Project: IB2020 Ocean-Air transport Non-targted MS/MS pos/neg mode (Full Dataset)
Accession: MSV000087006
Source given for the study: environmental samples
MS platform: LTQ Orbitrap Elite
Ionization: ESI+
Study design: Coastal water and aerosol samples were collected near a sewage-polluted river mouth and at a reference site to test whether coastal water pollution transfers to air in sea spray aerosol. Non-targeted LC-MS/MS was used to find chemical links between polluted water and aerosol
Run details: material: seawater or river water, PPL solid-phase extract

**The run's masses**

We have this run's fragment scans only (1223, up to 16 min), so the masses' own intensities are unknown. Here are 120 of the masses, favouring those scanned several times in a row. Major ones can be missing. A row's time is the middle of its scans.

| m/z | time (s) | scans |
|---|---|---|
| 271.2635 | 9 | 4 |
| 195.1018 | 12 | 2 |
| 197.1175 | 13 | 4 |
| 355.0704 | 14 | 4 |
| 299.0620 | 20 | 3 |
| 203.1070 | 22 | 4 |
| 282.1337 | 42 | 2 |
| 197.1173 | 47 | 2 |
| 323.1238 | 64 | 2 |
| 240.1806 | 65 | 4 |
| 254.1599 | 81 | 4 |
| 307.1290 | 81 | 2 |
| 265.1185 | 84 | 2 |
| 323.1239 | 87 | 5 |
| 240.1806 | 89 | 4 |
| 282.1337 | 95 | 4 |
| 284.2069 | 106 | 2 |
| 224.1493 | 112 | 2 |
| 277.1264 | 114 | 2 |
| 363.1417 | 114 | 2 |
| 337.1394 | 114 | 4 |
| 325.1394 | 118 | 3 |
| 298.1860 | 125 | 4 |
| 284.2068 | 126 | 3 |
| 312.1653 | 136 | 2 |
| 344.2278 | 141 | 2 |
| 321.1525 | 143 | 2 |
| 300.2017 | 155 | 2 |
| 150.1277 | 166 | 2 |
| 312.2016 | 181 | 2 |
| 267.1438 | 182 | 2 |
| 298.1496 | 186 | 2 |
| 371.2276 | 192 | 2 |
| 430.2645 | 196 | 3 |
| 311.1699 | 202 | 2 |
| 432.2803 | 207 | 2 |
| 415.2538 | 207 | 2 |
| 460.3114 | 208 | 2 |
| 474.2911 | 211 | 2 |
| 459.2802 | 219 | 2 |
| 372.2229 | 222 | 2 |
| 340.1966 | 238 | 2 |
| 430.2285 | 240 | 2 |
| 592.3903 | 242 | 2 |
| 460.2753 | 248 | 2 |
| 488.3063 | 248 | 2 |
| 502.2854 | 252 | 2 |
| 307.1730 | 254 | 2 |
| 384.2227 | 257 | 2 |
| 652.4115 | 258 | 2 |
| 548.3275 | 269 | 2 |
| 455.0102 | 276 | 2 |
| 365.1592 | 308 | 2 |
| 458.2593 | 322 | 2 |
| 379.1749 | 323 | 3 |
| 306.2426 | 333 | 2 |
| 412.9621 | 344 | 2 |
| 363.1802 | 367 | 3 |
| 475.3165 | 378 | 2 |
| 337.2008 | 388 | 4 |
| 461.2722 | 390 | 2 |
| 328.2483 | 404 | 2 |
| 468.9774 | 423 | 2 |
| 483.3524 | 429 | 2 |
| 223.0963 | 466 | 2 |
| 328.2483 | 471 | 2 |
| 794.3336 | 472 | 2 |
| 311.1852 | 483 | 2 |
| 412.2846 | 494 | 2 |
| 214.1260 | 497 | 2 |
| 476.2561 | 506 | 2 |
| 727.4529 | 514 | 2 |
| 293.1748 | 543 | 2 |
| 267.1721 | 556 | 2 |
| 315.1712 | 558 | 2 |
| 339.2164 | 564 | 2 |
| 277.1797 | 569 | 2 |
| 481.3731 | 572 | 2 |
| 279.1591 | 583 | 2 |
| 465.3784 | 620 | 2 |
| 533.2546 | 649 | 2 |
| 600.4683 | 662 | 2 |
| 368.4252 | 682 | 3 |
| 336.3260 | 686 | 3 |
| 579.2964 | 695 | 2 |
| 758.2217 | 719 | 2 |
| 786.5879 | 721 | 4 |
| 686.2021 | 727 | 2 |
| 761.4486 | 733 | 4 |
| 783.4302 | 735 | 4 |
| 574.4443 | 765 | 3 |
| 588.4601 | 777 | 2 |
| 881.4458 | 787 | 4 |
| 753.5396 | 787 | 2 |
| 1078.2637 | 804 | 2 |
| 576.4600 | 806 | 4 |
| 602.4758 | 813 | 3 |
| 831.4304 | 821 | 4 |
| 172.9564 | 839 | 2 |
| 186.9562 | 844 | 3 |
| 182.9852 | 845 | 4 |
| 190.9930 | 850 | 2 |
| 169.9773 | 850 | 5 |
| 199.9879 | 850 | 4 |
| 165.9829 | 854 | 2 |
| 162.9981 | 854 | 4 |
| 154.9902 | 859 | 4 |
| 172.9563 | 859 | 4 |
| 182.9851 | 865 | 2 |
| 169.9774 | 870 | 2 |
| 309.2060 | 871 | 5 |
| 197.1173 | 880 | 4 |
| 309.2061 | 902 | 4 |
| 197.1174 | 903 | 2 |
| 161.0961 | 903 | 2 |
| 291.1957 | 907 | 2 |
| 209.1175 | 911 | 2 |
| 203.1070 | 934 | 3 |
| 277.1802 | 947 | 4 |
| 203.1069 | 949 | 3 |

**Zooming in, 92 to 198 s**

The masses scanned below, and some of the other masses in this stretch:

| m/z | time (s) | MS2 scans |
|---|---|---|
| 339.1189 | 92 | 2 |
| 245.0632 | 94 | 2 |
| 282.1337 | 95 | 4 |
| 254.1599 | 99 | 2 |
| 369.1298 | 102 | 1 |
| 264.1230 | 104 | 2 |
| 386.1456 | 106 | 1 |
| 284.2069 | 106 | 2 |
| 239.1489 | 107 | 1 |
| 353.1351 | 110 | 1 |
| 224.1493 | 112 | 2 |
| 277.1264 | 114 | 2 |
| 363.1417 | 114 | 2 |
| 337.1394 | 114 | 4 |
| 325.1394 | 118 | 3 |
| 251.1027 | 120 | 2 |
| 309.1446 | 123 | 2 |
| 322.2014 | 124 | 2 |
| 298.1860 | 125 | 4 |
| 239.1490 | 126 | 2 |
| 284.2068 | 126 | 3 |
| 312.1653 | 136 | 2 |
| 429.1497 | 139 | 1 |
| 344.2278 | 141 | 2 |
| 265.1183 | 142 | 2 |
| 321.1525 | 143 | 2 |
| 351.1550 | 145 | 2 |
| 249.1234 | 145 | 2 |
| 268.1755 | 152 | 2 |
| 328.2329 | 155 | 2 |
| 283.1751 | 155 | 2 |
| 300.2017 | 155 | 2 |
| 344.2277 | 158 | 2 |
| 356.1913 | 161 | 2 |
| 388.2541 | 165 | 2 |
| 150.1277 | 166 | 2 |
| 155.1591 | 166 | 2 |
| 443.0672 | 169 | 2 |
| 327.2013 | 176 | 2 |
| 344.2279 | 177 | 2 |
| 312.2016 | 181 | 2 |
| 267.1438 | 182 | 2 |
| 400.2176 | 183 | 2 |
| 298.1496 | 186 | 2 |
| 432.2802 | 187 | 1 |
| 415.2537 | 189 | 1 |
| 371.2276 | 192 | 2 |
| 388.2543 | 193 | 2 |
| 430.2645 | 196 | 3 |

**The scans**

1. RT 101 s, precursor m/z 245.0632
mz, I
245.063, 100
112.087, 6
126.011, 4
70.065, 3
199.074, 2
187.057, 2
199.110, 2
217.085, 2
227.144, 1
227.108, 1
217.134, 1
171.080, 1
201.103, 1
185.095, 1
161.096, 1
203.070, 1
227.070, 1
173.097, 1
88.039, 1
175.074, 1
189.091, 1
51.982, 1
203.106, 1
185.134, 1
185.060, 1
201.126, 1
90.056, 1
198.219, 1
Small ions: 88.039 C3H6NO2+, 70.065 C4H8N+. Possible markers: 70.065 (proline immonium). No confident formula. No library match.

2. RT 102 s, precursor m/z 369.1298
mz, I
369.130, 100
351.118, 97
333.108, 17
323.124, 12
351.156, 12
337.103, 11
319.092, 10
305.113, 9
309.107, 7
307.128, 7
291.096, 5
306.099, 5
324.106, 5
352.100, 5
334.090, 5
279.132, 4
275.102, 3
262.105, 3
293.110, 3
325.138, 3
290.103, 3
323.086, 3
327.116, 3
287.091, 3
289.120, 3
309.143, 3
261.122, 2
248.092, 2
Precursor loses H2O to 351.118, CH4O to 337.103, 2 H2O to 333.108, CH2O2 to 323.124. No confident formula. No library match.

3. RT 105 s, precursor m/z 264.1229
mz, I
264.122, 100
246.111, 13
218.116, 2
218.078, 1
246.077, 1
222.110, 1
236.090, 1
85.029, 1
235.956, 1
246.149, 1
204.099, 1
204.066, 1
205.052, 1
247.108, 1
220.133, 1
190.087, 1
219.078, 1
Precursor loses H2O to 246.111, CH2O2 to 218.116. Ion formula probably C14H18NO4+. This ion alone may not settle the call.

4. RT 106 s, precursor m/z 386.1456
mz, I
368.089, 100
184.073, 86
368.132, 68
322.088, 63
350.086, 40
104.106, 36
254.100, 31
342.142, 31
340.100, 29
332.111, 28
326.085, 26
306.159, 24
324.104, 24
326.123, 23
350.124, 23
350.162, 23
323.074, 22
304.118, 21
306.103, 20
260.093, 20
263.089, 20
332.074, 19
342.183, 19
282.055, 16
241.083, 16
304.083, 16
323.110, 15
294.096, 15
Precursor loses 2 H2O to 350.124, C2H4O2 to 326.123. Small ions: 104.106 C5H14NO+. Possible markers: 104.106 (choline). No confident formula. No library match.

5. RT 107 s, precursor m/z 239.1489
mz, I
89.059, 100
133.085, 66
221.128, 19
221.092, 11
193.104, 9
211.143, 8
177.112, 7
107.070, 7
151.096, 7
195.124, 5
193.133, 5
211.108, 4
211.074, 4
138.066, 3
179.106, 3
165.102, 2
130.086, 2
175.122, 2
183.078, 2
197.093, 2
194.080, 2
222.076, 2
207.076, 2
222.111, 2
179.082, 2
Assigned ions: 177.112 C8H17O4+, 133.085 C6H13O3+, 89.059 C4H9O2+. [M+H]+ of C10H22O6, probably pentaethylene glycol, OCCOCCOCCOCCOCCO. Likely class: Organooxygen compounds.
Ranked candidates for C10H22O6 [M+H]+:
76% pentaethylene glycol, OCCOCCOCCOCCOCCO
24% not listed

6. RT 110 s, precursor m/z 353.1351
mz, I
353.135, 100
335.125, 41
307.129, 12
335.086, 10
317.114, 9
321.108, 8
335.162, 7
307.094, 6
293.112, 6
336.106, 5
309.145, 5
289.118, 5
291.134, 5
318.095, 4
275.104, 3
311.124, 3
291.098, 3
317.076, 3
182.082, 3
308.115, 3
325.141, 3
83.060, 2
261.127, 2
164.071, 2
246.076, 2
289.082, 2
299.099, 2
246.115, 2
Precursor loses CH4O to 321.108, 2 H2O to 317.114, CO2 to 309.145, CH2O2 to 307.129. Ranked ion formulas (unconfirmed): C19H22NaO5+ 0.56. Top candidate: [M+Na]+ of C19H22O5. If C19H22NaO5+: fragment formulas: 335.125 C19H20NaO4+, 321.108 C18H18NaO4+, 307.129 C18H20NaO3+, 307.094 C17H16NaO4+. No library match.

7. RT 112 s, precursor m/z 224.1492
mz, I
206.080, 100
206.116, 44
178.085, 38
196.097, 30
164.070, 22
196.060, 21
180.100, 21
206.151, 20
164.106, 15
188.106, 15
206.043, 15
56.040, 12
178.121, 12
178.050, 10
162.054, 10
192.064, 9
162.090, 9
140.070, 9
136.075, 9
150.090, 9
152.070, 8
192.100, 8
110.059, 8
Small ions: 152.070 C8H10NO2+. No confident formula. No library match.

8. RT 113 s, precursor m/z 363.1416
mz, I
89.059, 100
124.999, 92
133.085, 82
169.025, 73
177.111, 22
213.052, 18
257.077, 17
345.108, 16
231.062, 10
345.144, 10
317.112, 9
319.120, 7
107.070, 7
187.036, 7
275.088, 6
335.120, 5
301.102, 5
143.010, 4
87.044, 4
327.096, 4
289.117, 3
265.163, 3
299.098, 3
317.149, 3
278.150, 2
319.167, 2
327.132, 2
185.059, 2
Fragments: 124.999 C2H6O4P+, 89.059 C4H9O2+. Tentatively hexaethylene glycol monophosphate, O=P(O)(O)OCCOCCOCCOCCOCCOCCO (C12H27O10P, [M+H]+). Likely class: Organic phosphoric acids and derivatives.
Ranked candidates for C12H27O10P [M+H]+:
65% hexaethylene glycol monophosphate, O=P(O)(O)OCCOCCOCCOCCOCCOCCO
11% bis[2-[2-(2-hydroxyethoxy)ethoxy]ethyl] hydrogen phosphate, O=P(O)(OCCOCCOCCO)OCCOCCOCCO
24% not listed

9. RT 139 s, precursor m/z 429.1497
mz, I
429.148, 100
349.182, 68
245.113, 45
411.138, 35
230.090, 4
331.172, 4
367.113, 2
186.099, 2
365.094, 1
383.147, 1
Precursor loses H2O to 411.138, HPO3 to 349.182. Assigned product ions: 411.138 C14H29NaO10P+, 349.182 C14H30NaO8+, 331.172 C14H28NaO7+. C14H31NaO11P+; most likely C14H31O11P as [M+Na]+. No structure assigned.
Ranked candidates for C14H31O11P [M+Na]+:
23% O=P(O)(O)OCCOCCOCCOCCOCCOCCOCCO (in silico)
77% not listed

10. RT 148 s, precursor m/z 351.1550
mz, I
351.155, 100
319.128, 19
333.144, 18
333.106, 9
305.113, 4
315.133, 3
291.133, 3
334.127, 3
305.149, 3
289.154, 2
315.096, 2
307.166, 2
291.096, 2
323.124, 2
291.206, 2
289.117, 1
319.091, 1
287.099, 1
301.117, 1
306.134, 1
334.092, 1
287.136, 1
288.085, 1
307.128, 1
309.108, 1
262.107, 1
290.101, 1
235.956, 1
Precursor loses H2O to 333.144, CH4O to 319.128, 2 H2O to 315.133, C2H6O to 305.113. Fragment formulas: 333.144 C17H21N2O5+, 319.128 C16H19N2O5+, 305.113 C15H17N2O5+. Ion formula probably C17H23N2O6+.

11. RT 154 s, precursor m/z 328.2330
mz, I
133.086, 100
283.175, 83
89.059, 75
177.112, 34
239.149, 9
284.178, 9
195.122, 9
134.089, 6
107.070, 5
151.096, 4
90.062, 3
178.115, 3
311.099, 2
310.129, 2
Precursor loses C2H7N to 283.175. Peaks explained: 283.175 C12H27O7+, 133.086 C6H13O3+. Tentatively CCOCCOCCOCCOCCOCCOCCO (C14H30O7, [M+NH4]+). Likely class: Organooxygen compounds.
Ranked candidates for C14H30O7 [M+NH4]+:
62% CCOCCOCCOCCOCCOCCOCCO
38% not listed

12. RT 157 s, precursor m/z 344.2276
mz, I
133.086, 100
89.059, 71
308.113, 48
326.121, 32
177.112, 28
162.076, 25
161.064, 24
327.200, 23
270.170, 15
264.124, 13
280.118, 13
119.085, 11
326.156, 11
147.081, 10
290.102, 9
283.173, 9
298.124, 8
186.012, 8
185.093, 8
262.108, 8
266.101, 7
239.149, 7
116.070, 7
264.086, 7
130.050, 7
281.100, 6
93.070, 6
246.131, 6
Composition C14H34NO8+; not identified further.

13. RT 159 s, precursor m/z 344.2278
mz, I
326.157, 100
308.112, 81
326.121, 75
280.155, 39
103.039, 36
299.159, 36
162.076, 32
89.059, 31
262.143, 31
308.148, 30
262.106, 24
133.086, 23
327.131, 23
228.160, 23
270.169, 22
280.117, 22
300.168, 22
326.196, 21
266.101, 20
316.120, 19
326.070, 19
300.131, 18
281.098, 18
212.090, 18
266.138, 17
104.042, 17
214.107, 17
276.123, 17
Ion formula probably C14H34NO8+. A better scan would help confirm this.

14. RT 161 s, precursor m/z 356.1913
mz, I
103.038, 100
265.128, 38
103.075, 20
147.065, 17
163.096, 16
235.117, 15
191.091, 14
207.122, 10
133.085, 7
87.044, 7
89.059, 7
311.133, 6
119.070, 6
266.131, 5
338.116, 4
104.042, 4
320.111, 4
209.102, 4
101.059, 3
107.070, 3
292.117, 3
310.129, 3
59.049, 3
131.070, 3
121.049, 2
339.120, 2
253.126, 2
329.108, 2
Precursor loses C3H9NO2 to 265.128. Assigned ions: 265.128 C11H21O7+, 103.075 C5H11O2+, 103.038 C4H7O3+. C14H30NO9+; most likely C14H26O9 as [M+NH4]+. No structure assigned.
Ranked candidates for C14H26O9 [M+NH4]+:
21% CCOC(=O)COCCOCCOCCOCCOCC(=O)O
79% not listed

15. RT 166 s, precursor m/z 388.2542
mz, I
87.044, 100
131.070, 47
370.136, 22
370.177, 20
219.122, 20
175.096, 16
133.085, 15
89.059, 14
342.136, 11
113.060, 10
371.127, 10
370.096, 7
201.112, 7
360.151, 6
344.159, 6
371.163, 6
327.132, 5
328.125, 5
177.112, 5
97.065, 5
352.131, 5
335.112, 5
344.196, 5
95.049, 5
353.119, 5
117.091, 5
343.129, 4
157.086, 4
Fragment formulas: 175.096 C8H15O4+, 131.070 C6H11O3+, 87.044 C4H7O2+. [M+NH4]+ of C16H34O9; a weak lead is Octaethylene glycol, OCCOCCOCCOCCOCCOCCOCCOCCO or something close to it.
Ranked candidates for C16H34O9 [M+NH4]+:
43% Octaethylene glycol, OCCOCCOCCOCCOCCOCCOCCOCCO
57% not listed

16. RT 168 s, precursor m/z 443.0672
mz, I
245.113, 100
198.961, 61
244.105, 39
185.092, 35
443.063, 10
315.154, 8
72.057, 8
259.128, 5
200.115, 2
Ranked ion formulas (unconfirmed): C18H20ClN2O7S+ 0.17. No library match.

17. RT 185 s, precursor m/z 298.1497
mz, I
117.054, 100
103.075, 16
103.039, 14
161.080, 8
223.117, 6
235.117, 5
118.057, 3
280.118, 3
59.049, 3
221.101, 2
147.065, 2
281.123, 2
Fragments: 117.054 C5H9O3+, 103.075 C5H11O2+, 103.039 C4H7O3+. Tentatively COC(=O)COCCOCCOCCOCC(=O)O (C11H20O8, [M+NH4]+). Likely class: Carboxylic acids and derivatives.
Ranked candidates for C11H20O8 [M+NH4]+:
57% COC(=O)COCCOCCOCCOCC(=O)O
43% not listed

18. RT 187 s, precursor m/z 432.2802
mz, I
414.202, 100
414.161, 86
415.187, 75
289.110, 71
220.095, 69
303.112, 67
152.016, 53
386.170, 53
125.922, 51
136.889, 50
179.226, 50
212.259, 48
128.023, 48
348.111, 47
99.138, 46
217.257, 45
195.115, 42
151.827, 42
Composition C18H42NO10+; not identified further. A better scan would help confirm this.

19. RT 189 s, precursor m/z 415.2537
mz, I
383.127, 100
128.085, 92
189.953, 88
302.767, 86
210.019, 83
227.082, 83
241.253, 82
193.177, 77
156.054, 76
Ion formula probably C18H39O10+. A better scan would help confirm this.

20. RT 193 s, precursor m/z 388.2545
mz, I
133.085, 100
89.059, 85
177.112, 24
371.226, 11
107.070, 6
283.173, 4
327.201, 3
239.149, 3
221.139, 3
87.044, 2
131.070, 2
Precursor loses NH3 to 371.226. Peaks explained: 177.112 C8H17O4+, 133.085 C6H13O3+, 89.059 C4H9O2+. [M+NH4]+ of C16H34O9, probably Octaethylene glycol, OCCOCCOCCOCCOCCOCCOCCOCCO. Likely class: Organooxygen compounds.
Ranked candidates for C16H34O9 [M+NH4]+:
89% Octaethylene glycol, OCCOCCOCCOCCOCCOCCOCCOCCO
11% not listed

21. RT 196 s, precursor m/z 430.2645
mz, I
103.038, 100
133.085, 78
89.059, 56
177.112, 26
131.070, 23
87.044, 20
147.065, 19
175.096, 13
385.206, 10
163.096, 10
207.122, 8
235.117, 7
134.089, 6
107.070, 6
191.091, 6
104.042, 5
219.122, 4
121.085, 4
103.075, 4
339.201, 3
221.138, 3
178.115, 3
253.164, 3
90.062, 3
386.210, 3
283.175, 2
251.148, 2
Tentatively CCOC(=O)COCCOCCOCCOCCOCCOCCOCCO (C18H36O10, [M+NH4]+). Likely class: Carboxylic acids and derivatives.
Ranked candidates for C18H36O10 [M+NH4]+:
68% CCOC(=O)COCCOCCOCCOCCOCCOCCOCCO
5% COC(=O)CCOCCOCCOCCOCCOCCOCCOCCO
27% not listed

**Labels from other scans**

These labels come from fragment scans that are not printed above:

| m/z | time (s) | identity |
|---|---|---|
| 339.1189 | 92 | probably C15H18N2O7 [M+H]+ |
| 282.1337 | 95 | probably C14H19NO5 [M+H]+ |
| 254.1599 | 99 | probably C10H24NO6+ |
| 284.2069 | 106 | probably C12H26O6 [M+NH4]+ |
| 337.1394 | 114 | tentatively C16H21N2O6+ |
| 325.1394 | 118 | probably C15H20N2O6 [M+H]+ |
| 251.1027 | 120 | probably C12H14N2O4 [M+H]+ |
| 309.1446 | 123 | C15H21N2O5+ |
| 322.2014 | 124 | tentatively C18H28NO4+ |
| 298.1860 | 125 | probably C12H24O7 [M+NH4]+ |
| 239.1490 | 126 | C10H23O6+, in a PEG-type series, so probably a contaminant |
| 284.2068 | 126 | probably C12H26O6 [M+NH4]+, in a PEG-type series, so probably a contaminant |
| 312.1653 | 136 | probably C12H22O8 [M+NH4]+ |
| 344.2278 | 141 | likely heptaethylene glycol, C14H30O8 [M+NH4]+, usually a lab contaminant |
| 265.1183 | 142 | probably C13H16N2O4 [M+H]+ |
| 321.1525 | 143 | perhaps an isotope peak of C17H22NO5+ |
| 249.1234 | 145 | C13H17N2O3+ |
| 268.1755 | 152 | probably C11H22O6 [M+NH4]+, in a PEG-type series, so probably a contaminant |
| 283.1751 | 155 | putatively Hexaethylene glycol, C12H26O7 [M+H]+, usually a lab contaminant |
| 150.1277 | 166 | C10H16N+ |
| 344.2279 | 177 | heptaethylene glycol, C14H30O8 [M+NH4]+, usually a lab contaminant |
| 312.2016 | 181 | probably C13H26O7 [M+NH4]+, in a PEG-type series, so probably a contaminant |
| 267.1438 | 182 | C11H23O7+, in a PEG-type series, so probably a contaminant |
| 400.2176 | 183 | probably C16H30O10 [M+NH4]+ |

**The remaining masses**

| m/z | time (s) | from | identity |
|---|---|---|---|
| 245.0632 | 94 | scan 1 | unlabelled |
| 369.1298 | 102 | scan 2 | unlabelled |
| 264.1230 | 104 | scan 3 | tentatively C14H18NO4+ |
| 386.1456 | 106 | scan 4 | unlabelled |
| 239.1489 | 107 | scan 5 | likely pentaethylene glycol, C10H22O6 [M+H]+, usually a lab contaminant |
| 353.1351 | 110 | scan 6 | unlabelled |
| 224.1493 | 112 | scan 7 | unlabelled |
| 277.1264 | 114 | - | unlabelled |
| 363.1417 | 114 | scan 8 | tentatively hexaethylene glycol monophosphate, C12H27O10P [M+H]+, usually a lab contaminant |
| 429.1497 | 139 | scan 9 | probably C14H31O11P [M+Na]+ |
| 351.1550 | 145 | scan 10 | tentatively C17H23N2O6+ |
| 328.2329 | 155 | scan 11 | tentatively CCOCCOCCOCCOCCOCCOCCO, C14H30O7 [M+NH4]+, usually a lab contaminant |
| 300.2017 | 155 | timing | probably [M+NH4]+ of the molecule that gives 283.1751 (putatively Hexaethylene glycol), usually a lab contaminant |
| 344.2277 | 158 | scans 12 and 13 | C14H34NO8+ |
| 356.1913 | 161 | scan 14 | probably C14H26O9 [M+NH4]+ |
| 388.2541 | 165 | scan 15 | tentatively Octaethylene glycol or an isomer, C16H34O9 [M+NH4]+, usually a lab contaminant |
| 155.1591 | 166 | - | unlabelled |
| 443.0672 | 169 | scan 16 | unlabelled |
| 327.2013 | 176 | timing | probably [M+H]+ of the molecule that gives 344.2279 (heptaethylene glycol), usually a lab contaminant |
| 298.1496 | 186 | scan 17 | tentatively COC(=O)COCCOCCOCCOCC(=O)O, C11H20O8 [M+NH4]+, usually a lab contaminant |
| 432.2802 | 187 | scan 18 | probably C18H42NO10+ |
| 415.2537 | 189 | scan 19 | tentatively C18H39O10+, in a PEG-type series, so probably a contaminant |
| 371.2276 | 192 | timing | probably [M+H]+ of the molecule that gives 388.2543 (likely Octaethylene glycol), usually a lab contaminant |
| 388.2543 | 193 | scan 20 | likely Octaethylene glycol, C16H34O9 [M+NH4]+, usually a lab contaminant |
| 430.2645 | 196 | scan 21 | tentatively CCOC(=O)COCCOCCOCCOCCOCCOCCOCCO, C18H36O10 [M+NH4]+, usually a lab contaminant |

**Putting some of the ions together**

- At 155 s, 2 masses probably come from one molecule, putatively Hexaethylene glycol (C12H26O7), usually a lab contaminant: 283.1751 [M+H]+ and 300.2017 [M+NH4]+.
- At 177 s, 2 masses probably come from one molecule, heptaethylene glycol (C14H30O8), usually a lab contaminant: 344.2279 [M+NH4]+ and 327.2013 [M+H]+.
- At 193 s, 2 masses probably come from one molecule, likely Octaethylene glycol (C16H34O9), usually a lab contaminant: 388.2543 [M+NH4]+ and 371.2276 [M+H]+.